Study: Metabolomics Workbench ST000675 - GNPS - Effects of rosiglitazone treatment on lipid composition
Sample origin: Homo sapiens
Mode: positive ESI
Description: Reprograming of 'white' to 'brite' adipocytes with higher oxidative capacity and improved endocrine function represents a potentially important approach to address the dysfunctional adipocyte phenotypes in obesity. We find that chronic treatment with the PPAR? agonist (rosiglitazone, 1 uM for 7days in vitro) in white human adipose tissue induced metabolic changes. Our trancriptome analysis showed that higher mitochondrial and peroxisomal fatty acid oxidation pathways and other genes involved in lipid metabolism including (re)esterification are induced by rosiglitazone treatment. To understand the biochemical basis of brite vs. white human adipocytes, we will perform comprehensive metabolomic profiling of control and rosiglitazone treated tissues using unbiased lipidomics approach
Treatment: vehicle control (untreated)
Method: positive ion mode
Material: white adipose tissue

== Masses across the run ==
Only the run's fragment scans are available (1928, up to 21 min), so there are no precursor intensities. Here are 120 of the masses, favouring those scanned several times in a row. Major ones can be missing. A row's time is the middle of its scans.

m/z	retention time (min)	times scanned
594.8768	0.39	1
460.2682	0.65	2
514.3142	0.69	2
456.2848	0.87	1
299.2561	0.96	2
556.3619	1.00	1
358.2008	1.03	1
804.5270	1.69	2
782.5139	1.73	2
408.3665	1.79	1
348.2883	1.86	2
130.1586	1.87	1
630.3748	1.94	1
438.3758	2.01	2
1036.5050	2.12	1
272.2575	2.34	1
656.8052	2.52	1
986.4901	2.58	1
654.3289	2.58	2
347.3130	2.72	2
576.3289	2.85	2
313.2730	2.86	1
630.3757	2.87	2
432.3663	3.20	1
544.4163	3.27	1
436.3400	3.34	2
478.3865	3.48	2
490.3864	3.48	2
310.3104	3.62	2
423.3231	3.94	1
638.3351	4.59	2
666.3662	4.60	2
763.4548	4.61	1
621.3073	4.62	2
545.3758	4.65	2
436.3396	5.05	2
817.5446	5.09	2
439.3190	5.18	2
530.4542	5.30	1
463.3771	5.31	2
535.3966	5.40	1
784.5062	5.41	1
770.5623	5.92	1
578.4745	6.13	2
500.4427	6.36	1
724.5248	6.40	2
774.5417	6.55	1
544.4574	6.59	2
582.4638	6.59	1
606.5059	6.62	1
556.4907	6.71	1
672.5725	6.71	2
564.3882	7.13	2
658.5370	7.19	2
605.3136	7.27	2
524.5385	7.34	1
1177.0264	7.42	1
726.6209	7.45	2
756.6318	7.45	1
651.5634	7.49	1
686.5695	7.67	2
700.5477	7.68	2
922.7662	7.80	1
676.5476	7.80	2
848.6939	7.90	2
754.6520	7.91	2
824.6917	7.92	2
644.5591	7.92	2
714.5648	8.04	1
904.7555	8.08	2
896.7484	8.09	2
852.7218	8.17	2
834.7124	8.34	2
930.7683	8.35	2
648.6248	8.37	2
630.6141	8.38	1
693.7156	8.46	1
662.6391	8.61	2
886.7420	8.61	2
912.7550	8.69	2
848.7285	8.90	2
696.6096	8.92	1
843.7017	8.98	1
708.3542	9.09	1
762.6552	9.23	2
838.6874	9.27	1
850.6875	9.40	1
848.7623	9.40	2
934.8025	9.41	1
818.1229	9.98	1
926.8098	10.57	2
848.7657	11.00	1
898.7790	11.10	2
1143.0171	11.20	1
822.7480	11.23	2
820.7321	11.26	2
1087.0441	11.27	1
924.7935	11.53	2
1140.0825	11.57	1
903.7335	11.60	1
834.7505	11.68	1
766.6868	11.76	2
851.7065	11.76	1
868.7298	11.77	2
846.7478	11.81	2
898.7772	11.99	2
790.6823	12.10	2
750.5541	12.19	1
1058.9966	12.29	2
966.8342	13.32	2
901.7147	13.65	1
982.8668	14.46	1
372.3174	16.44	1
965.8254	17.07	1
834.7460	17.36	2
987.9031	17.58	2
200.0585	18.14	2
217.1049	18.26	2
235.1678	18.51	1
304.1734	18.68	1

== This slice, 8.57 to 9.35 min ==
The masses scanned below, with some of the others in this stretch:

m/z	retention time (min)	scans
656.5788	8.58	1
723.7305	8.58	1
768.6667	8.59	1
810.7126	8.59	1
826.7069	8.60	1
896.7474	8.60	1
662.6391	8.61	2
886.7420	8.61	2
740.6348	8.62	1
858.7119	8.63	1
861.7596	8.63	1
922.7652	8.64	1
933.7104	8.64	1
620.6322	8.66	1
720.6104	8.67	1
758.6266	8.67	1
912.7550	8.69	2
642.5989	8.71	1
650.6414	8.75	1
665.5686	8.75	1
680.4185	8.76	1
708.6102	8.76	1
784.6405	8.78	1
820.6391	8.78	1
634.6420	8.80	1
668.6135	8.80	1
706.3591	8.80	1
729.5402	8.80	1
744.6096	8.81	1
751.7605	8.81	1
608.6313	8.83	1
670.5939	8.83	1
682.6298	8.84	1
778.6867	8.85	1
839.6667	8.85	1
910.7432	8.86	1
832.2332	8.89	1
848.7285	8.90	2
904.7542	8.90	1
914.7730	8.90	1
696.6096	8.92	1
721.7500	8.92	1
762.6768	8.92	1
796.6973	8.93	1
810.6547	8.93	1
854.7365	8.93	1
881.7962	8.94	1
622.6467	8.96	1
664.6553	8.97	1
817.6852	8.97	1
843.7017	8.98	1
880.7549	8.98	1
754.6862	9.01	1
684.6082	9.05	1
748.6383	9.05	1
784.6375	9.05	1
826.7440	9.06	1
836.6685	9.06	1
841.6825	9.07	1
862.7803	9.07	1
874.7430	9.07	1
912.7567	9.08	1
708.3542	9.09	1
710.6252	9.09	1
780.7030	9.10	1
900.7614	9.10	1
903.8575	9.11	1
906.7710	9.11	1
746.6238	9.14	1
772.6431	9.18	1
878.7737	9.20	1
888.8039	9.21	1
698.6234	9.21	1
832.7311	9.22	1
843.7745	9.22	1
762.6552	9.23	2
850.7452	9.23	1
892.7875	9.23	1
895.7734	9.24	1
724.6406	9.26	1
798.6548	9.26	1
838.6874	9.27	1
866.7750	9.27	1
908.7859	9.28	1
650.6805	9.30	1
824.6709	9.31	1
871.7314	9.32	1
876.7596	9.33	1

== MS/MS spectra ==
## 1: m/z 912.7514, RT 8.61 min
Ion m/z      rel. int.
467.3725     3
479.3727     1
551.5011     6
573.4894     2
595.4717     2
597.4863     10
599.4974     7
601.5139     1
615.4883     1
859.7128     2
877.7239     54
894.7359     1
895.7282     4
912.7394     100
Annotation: Tentative composition C57H102NO7+.
Annotated peaks: 467.3725 = C28H51O5+; 551.5011 = C35H67O4+; 573.4894 = C37H65O4+; 597.4863 = C39H65O4+; 877.7239 = C57H97O6+ loss of H2O + NH3

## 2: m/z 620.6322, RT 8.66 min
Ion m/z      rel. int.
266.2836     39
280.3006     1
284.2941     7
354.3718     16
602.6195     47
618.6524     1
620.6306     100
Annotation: Ion formula C41H82NO2+; adduct and structure open. Likely class: Sphingolipids.
Chance of each structure for C41H81NO2 [M+H]+: CCCCCCCCCCCCCC=CC(O)C(C)NC(=O)CCCCCCCCCCCCCCCCCCCCCC (in silico): 0.21; not listed: 0.79
Annotated peaks: 266.2836 = C18H36N+; 284.2941 = C18H38NO+; 354.3718 = C23H48NO+; 620.6306 = C41H82NO2+ precursor

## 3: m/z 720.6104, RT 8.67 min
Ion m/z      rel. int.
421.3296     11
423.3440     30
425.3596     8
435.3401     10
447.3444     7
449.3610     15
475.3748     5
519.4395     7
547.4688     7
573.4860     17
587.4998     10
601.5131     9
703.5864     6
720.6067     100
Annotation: triacylglycerol; TG 41:3; C44H78O6; [M+NH4]+.
Annotated peaks: 421.3296 = C26H45O4+; 447.3444 = C28H47O4+; 449.3610 = C28H49O4+; 519.4395 = C33H59O4+; 573.4860 = C37H65O4+ loss of C7H17NO2; 703.5864 = C44H79O6+ loss of NH3; 720.6067 = C44H82NO6+ precursor

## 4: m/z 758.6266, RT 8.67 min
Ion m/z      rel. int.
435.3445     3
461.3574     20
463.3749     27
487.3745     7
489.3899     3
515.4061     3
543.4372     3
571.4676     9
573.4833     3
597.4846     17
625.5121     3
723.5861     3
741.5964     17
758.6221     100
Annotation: [M+NH4]+ of TG 44:5, C47H80O6 (rule-based lipid annotation).
Annotated peaks: 435.3445 = C27H47O4+; 597.4846 = C39H65O4+ loss of C8H19NO2; 758.6221 = C47H84NO6+ precursor

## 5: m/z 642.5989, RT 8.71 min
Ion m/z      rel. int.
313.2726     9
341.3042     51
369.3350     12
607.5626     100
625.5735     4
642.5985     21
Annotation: The fragments point to diacylglycerol: DG 18:0_18:0, C39H76O5, [M+NH4]+.
Annotated peaks: 313.2726 = C19H37O3+; 341.3042 = C21H41O3+; 369.3350 = C23H45O3+; 607.5626 = C39H75O4+ loss of H2O + NH3; 642.5985 = C39H80NO5+ precursor

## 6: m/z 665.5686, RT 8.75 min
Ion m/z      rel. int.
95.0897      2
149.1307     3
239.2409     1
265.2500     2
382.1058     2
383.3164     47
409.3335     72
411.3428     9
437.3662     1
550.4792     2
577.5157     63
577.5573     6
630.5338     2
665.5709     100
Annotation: Likely formula C41H76O6 ([M+H]+, ion C41H77O6+).
Annotated peaks: 383.3164 = C23H43O4+; 409.3335 = C25H45O4+; 577.5157 = C37H69O4+ loss of C4H8O2; 577.5573 = C38H73O3+ loss of C3H4O3; 665.5709 = C41H77O6+ precursor

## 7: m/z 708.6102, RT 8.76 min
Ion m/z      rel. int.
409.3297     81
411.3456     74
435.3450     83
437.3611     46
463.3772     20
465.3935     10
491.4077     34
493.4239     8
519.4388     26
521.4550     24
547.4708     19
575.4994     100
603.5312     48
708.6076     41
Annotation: [M+NH4]+ of TG 40:2, C43H78O6 (rule-based lipid annotation).
Annotated peaks: 409.3297 = C25H45O4+; 411.3456 = C25H47O4+; 435.3450 = C27H47O4+; 437.3611 = C27H49O4+; 463.3772 = C29H51O4+; 465.3935 = C29H53O4+; 491.4077 = C31H55O4+; 493.4239 = C31H57O4+; 519.4388 = C33H59O4+ loss of C10H23NO2; 521.4550 = C33H61O4+ loss of C10H21NO2; 547.4708 = C35H63O4+ loss of C8H19NO2; 603.5312 = C39H71O4+ loss of C4H11NO2; 708.6076 = C43H82NO6+ precursor

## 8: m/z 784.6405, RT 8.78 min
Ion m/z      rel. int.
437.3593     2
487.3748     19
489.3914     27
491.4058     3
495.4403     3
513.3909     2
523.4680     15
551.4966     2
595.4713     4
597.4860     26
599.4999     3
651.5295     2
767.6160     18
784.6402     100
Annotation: Level 3: TG 46:6 | C49H82O6 | [M+NH4]+.
Annotated peaks: 489.3914 = C31H53O4+; 495.4403 = C31H59O4+; 513.3909 = C33H53O4+; 595.4713 = C39H63O4+ loss of C10H23NO2; 597.4860 = C39H65O4+ loss of C10H21NO2; 599.4999 = C39H67O4+ loss of C10H19NO2; 767.6160 = C49H83O6+ loss of NH3; 784.6402 = C49H86NO6+ precursor

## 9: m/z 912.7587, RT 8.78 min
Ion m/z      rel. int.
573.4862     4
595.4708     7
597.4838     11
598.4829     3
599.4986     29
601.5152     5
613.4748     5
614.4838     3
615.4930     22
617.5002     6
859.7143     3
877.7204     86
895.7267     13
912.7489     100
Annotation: No confident formula. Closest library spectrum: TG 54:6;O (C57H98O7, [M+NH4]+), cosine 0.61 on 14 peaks; too weak to name it.

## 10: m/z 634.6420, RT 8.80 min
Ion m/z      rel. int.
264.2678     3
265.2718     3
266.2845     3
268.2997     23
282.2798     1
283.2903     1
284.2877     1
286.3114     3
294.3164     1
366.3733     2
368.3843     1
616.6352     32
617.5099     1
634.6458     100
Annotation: Likely formula C42H83NO2 ([M+H]+, ion C42H84NO2+).

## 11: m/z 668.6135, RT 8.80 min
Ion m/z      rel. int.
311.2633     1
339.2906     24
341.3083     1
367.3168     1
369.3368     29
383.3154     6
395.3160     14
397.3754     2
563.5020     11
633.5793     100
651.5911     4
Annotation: Lipid: DG 18:1_20:0 (C41H78O5, [M+NH4]+).
Annotated peaks: 339.2906 = C21H39O3+; 369.3368 = C23H45O3+; 383.3154 = C23H43O4+; 633.5793 = C41H77O4+ loss of H2O + NH3; 651.5911 = C41H79O5+ loss of NH3

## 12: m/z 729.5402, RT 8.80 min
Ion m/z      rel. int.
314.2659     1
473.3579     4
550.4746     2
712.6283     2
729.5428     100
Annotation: Elutes with scan 7, and the two masses fit one molecule, C43H78O6, as [M+NH4]+ there and [M+K]+ here. So this ion is probably C43H78KO6+.

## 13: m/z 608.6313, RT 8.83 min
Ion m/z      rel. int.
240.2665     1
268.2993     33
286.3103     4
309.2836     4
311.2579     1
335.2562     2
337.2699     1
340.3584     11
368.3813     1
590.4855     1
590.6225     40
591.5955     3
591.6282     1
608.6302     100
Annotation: Likely formula C40H81NO2 ([M+H]+, ion C40H82NO2+).
Annotated peaks: 268.2993 = C18H38N+; 286.3103 = C18H40NO+; 340.3584 = C22H46NO+; 590.6225 = C40H80NO+ loss of H2O; 608.6302 = C40H82NO2+ precursor

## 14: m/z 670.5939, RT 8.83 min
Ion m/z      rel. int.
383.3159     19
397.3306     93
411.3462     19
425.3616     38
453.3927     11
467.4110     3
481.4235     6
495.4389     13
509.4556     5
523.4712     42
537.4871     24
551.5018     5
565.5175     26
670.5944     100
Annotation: Level 3: TG 37:0 | C40H76O6 | [M+NH4]+.
Annotated peaks: 383.3159 = C23H43O4+; 397.3306 = C24H45O4+; 411.3462 = C25H47O4+; 425.3616 = C26H49O4+; 453.3927 = C28H53O4+; 481.4235 = C30H57O4+ loss of C10H23NO2; 495.4389 = C31H59O4+ loss of C9H21NO2; 509.4556 = C32H61O4+ loss of C8H19NO2; 523.4712 = C33H63O4+ loss of C7H17NO2; 537.4871 = C34H65O4+ loss of C6H15NO2; 551.5018 = C35H67O4+ loss of C5H13NO2; 565.5175 = C36H69O4+ loss of C4H11NO2; 670.5944 = C40H80NO6+ precursor

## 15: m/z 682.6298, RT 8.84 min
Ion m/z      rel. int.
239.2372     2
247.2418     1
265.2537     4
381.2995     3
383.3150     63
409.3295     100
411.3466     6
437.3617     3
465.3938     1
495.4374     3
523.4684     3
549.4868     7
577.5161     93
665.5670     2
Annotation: Tentative composition C42H84NO5+. Some main peaks are unassigned, so the spectrum may be mixed.

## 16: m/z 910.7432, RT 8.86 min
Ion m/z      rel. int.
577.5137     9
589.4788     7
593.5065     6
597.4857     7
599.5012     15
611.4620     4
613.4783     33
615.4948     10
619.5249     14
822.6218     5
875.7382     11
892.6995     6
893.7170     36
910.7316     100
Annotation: Ion formula C55H101NNaO7+; adduct and structure open. This ion alone may not settle the call.
Annotated peaks: 577.5137 = C35H70NaO4+; 589.4788 = C35H66NaO5+; 611.4620 = C37H64NaO5+; 613.4783 = C37H66NaO5+; 619.5249 = C37H72NaO5+; 893.7170 = C55H98NaO7+ loss of NH3

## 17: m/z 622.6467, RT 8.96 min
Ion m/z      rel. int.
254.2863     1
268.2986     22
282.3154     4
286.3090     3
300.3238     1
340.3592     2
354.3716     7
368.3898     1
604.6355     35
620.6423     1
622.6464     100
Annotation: Likely formula C41H83NO2 ([M+H]+, ion C41H84NO2+).

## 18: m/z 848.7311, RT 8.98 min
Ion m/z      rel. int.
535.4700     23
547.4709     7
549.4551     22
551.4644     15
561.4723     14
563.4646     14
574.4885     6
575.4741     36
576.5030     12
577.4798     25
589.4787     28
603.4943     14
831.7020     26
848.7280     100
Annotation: Tentative composition C52H98NO7+.
Annotated peaks: 535.4700 = C34H63O4+; 547.4709 = C35H63O4+; 549.4551 = C34H61O5+; 551.4644 = C34H63O5+; 561.4723 = C32H65O7+; 563.4646 = C35H63O5+; 576.5030 = C36H66NO4+; 577.4798 = C36H65O5+; 848.7280 = C52H98NO7+ precursor

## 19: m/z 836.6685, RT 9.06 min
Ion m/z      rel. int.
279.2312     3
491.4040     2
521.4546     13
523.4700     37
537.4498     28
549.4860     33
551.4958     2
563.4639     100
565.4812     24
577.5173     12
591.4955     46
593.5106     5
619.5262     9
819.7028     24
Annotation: Tentative composition C53H90NO6+.
Annotated peaks: 521.4546 = C33H61O4+; 523.4700 = C33H63O4+; 537.4498 = C33H61O5+; 549.4860 = C35H65O4+; 563.4639 = C35H63O5+; 565.4812 = C35H65O5+; 577.5173 = C37H69O4+; 591.4955 = C37H67O5+; 593.5106 = C37H69O5+; 619.5262 = C39H71O5+

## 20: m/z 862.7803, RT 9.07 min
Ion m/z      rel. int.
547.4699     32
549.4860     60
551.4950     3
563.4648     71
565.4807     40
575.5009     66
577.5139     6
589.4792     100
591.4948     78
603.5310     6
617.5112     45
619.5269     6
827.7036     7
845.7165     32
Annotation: Tentative composition C54H104NO6+.
Annotated peaks: 547.4699 = C35H63O4+; 549.4860 = C35H65O4+; 563.4648 = C35H63O5+; 565.4807 = C35H65O5+; 575.5009 = C37H67O4+; 591.4948 = C37H67O5+; 619.5269 = C39H71O5+

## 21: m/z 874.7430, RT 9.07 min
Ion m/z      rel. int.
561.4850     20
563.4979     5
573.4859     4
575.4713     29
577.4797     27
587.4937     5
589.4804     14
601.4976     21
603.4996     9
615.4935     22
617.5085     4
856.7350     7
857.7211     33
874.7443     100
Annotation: Tentative composition C54H100NO7+.
Annotated peaks: 561.4850 = C36H65O4+; 573.4859 = C37H65O4+; 575.4713 = C36H63O5+; 577.4797 = C36H65O5+; 587.4937 = C37H65NO4+•; 589.4804 = C37H65O5+; 603.4996 = C38H67O5+; 856.7350 = C54H98NO6+ loss of H2O; 857.7211 = C54H97O7+ loss of NH3; 874.7443 = C54H100NO7+ precursor

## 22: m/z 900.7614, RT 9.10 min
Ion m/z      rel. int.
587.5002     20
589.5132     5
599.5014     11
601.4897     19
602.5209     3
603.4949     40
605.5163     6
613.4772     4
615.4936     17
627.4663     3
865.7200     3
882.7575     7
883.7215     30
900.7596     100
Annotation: Tentative composition C56H102NO7+.
Annotated peaks: 587.5002 = C38H67O4+; 599.5014 = C39H67O4+; 603.4949 = C38H67O5+; 605.5163 = C38H69O5+; 882.7575 = C56H100NO6+ loss of H2O; 900.7596 = C56H102NO7+ precursor

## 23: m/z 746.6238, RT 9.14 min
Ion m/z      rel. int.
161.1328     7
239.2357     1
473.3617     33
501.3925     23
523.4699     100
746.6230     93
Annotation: Formula candidates: C46H84NO6+, score 0.63. Under C46H84NO6+: peaks explained: 523.4699 C33H63O4+, 501.3925 C32H53O4+, 473.3617 C30H49O4+, 161.1328 C12H17+. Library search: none.

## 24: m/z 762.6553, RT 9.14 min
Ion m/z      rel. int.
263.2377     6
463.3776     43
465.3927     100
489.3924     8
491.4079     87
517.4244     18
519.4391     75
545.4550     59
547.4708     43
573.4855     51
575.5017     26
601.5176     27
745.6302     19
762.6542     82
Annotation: triacylglycerol; TG 44:3; C47H84O6; [M+NH4]+.
Annotated peaks: 263.2377 = C18H31O+; 463.3776 = C29H51O4+; 465.3927 = C29H53O4+; 489.3924 = C31H53O4+; 491.4079 = C31H55O4+; 517.4244 = C33H57O4+; 519.4391 = C33H59O4+; 545.4550 = C35H61O4+; 547.4708 = C35H63O4+; 573.4855 = C37H65O4+ loss of C10H23NO2; 575.5017 = C37H67O4+ loss of C10H21NO2; 601.5176 = C39H69O4+ loss of C8H19NO2; 745.6302 = C47H85O6+ loss of NH3; 762.6542 = C47H88NO6+ precursor

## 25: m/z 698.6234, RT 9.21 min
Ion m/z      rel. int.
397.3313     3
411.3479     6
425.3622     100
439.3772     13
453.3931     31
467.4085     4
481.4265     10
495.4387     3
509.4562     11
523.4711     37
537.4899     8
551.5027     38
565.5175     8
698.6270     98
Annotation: triacylglycerol; TG 39:0; C42H80O6; [M+NH4]+.
Annotated peaks: 411.3479 = C25H47O4+; 425.3622 = C26H49O4+; 439.3772 = C27H51O4+; 453.3931 = C28H53O4+; 467.4085 = C29H55O4+; 481.4265 = C30H57O4+; 509.4562 = C32H61O4+ loss of C10H23NO2; 523.4711 = C33H63O4+ loss of C9H21NO2; 537.4899 = C34H65O4+ loss of C8H19NO2; 551.5027 = C35H67O4+ loss of C7H17NO2; 565.5175 = C36H69O4+ loss of C6H15NO2; 698.6270 = C42H84NO6+ precursor

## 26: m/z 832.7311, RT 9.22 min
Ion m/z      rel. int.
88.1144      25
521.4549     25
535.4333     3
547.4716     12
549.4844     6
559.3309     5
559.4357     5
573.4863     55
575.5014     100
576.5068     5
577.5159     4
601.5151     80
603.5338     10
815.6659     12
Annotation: Ion formula C52H98NO6+; adduct and structure open. Likely class: Glycerolipids.
Annotated peaks: 521.4549 = C33H61O4+; 547.4716 = C35H63O4+; 573.4863 = C37H65O4+; 575.5014 = C37H67O4+; 603.5338 = C39H71O4+

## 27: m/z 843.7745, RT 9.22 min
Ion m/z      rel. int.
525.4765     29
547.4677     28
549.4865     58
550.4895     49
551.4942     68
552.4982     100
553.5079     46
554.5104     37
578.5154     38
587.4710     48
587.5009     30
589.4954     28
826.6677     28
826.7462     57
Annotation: Tentative composition C55H103O5+.

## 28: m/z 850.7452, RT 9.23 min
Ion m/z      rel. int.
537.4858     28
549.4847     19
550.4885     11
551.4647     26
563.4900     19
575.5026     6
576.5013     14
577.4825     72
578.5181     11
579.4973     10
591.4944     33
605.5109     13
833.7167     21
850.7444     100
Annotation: Tentative composition C52H100NO7+.
Annotated peaks: 537.4858 = C34H65O4+; 549.4847 = C35H65O4+; 551.4647 = C34H63O5+; 563.4900 = C32H67O7+; 575.5026 = C37H67O4+; 576.5013 = C36H66NO4+; 577.4825 = C36H65O5+; 578.5181 = C36H68NO4+; 579.4973 = C36H67O5+; 605.5109 = C38H69O5+; 850.7444 = C52H100NO7+ precursor

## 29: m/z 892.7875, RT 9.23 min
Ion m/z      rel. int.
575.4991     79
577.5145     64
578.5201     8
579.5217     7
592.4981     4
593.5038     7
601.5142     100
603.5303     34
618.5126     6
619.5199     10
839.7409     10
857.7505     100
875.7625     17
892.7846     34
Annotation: Level 4: C55H106NO7+.
Annotated peaks: 592.4981 = C36H66NO5+; 619.5199 = C38H69NO5+•

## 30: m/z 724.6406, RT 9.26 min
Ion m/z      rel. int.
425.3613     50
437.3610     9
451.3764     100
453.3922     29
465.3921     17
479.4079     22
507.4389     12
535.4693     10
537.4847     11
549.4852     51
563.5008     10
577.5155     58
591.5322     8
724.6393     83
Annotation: [M+NH4]+ of TG 41:1, C44H82O6 (rule-based lipid annotation). Sum composition; the individual chains are not resolved.
Annotated peaks: 425.3613 = C26H49O4+; 437.3610 = C27H49O4+; 451.3764 = C28H51O4+; 453.3922 = C28H53O4+; 465.3921 = C29H53O4+; 479.4079 = C30H55O4+; 507.4389 = C32H59O4+; 535.4693 = C34H63O4+ loss of C10H23NO2; 537.4847 = C34H65O4+ loss of C10H21NO2; 549.4852 = C35H65O4+ loss of C9H21NO2; 563.5008 = C36H67O4+ loss of C8H19NO2; 591.5322 = C38H71O4+ loss of C6H15NO2; 724.6393 = C44H86NO6+ precursor

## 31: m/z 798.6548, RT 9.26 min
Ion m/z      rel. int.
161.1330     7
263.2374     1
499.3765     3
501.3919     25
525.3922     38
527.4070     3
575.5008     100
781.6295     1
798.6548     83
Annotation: By mass alone: 161.1330 C12H17+. No confident formula. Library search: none. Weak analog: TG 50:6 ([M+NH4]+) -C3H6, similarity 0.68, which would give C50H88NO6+.

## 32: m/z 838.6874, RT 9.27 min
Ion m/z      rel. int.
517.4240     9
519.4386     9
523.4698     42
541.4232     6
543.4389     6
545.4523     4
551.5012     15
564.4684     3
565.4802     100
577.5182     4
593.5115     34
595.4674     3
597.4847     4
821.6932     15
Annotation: Tentative composition C53H92NO6+.
Annotated peaks: 517.4240 = C33H57O4+; 519.4386 = C33H59O4+; 523.4698 = C33H63O4+; 541.4232 = C35H57O4+; 543.4389 = C35H59O4+; 551.5012 = C35H67O4+; 565.4802 = C35H65O5+; 593.5115 = C37H69O5+; 821.6932 = C53H91NO5+•

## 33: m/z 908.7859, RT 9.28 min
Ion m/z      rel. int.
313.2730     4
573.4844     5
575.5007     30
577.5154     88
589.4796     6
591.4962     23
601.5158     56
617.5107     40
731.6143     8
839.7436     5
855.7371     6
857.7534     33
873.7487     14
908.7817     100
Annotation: No confident formula. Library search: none.

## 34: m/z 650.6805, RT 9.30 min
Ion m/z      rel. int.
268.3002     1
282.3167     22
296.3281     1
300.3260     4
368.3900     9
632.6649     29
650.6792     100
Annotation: Likely formula C43H87NO2 ([M+H]+, ion C43H88NO2+).
Chance of each structure for C43H87NO2 [M+H]+: CCCCCCCCCCCCCCCCCCCCCCCC(=O)NC(CC)C(O)CCCCCCCCCCCCCCC (in silico): 0.08; CCCCCCCCCCCCCCCCCCCCCCCC(=O)NC(C)C(O)CCCCCCCCCCCCCCCC (in silico): 0.07; not listed: 0.85
Annotated peaks: 282.3167 = C19H40N+; 300.3260 = C19H42NO+; 368.3900 = C24H50NO+; 650.6792 = C43H88NO2+ precursor

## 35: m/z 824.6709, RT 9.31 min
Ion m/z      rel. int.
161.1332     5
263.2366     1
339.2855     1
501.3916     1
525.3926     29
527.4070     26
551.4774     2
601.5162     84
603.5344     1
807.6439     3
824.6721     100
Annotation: Tentative composition C52H90NO6+.
Annotated peaks: 161.1332 = C12H17+; 525.3926 = C34H53O4+; 527.4070 = C34H55O4+; 601.5162 = C39H69O4+; 824.6721 = C52H90NO6+ precursor

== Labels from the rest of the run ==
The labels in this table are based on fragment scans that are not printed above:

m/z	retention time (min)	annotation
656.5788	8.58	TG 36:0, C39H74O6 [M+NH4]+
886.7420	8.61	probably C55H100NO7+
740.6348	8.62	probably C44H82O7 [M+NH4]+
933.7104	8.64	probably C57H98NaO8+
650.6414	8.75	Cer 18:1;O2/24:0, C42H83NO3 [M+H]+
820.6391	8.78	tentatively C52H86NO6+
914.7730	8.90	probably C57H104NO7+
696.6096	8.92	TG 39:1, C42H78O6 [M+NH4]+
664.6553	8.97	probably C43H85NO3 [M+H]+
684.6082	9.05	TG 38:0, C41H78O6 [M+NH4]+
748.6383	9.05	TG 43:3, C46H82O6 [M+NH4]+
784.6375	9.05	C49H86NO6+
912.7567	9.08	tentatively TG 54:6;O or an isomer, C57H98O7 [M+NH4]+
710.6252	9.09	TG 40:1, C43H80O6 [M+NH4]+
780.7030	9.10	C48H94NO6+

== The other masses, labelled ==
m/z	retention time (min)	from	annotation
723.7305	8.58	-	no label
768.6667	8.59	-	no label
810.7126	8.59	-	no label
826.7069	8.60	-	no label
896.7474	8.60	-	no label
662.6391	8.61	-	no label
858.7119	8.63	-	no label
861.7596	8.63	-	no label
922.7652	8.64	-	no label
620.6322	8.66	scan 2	C41H82NO2+
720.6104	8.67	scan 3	TG 41:3, C44H78O6 [M+NH4]+
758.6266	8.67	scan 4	TG 44:5, C47H80O6 [M+NH4]+
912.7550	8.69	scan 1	tentatively C57H102NO7+
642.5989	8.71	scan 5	DG 18:0_18:0, C39H76O5 [M+NH4]+
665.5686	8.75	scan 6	probably C41H76O6 [M+H]+
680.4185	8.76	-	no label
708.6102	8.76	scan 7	TG 40:2, C43H78O6 [M+NH4]+
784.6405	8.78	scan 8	TG 46:6, C49H82O6 [M+NH4]+
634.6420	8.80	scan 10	probably C42H83NO2 [M+H]+
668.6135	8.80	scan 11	DG 18:1_20:0, C41H78O5 [M+NH4]+
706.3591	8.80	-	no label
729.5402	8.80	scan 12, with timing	probably [M+K]+ of the molecule that gives 708.6102 (TG 40:2)
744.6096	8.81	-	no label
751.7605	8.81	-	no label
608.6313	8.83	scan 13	probably C40H81NO2 [M+H]+
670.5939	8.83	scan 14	TG 37:0, C40H76O6 [M+NH4]+
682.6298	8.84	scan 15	tentatively C42H84NO5+ (the spectrum may be mixed)
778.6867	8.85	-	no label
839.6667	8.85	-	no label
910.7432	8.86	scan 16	probably C55H101NNaO7+
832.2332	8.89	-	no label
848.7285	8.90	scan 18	tentatively C52H98NO7+
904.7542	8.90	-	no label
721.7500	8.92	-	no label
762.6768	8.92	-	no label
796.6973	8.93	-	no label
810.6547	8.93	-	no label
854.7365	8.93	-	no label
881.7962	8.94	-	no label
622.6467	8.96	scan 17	probably C41H83NO2 [M+H]+
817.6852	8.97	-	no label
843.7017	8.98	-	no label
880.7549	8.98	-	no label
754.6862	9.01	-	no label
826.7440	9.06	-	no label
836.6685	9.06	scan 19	tentatively C53H90NO6+
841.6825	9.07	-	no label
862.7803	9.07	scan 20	tentatively C54H104NO6+
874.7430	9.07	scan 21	tentatively C54H100NO7+
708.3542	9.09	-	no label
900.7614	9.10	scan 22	tentatively C56H102NO7+
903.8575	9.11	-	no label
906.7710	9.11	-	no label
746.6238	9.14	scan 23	no label
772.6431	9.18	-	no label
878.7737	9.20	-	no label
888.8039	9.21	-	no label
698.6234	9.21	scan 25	TG 39:0, C42H80O6 [M+NH4]+
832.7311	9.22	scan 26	C52H98NO6+
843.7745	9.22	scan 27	tentatively C55H103O5+
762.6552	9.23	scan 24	TG 44:3, C47H84O6 [M+NH4]+
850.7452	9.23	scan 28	tentatively C52H100NO7+
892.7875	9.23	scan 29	C55H106NO7+
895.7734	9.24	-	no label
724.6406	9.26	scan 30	TG 41:1, C44H82O6 [M+NH4]+
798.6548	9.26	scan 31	no label
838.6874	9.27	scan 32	tentatively C53H92NO6+
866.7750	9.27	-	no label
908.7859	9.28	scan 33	no label
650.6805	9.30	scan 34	probably C43H87NO2 [M+H]+
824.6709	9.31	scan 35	tentatively C52H90NO6+
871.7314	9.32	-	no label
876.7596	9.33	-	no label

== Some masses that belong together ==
- At 8.76 min, 2 masses probably come from one molecule, TG 40:2 (C43H78O6): 708.6102 [M+NH4]+ and 729.5402 [M+K]+.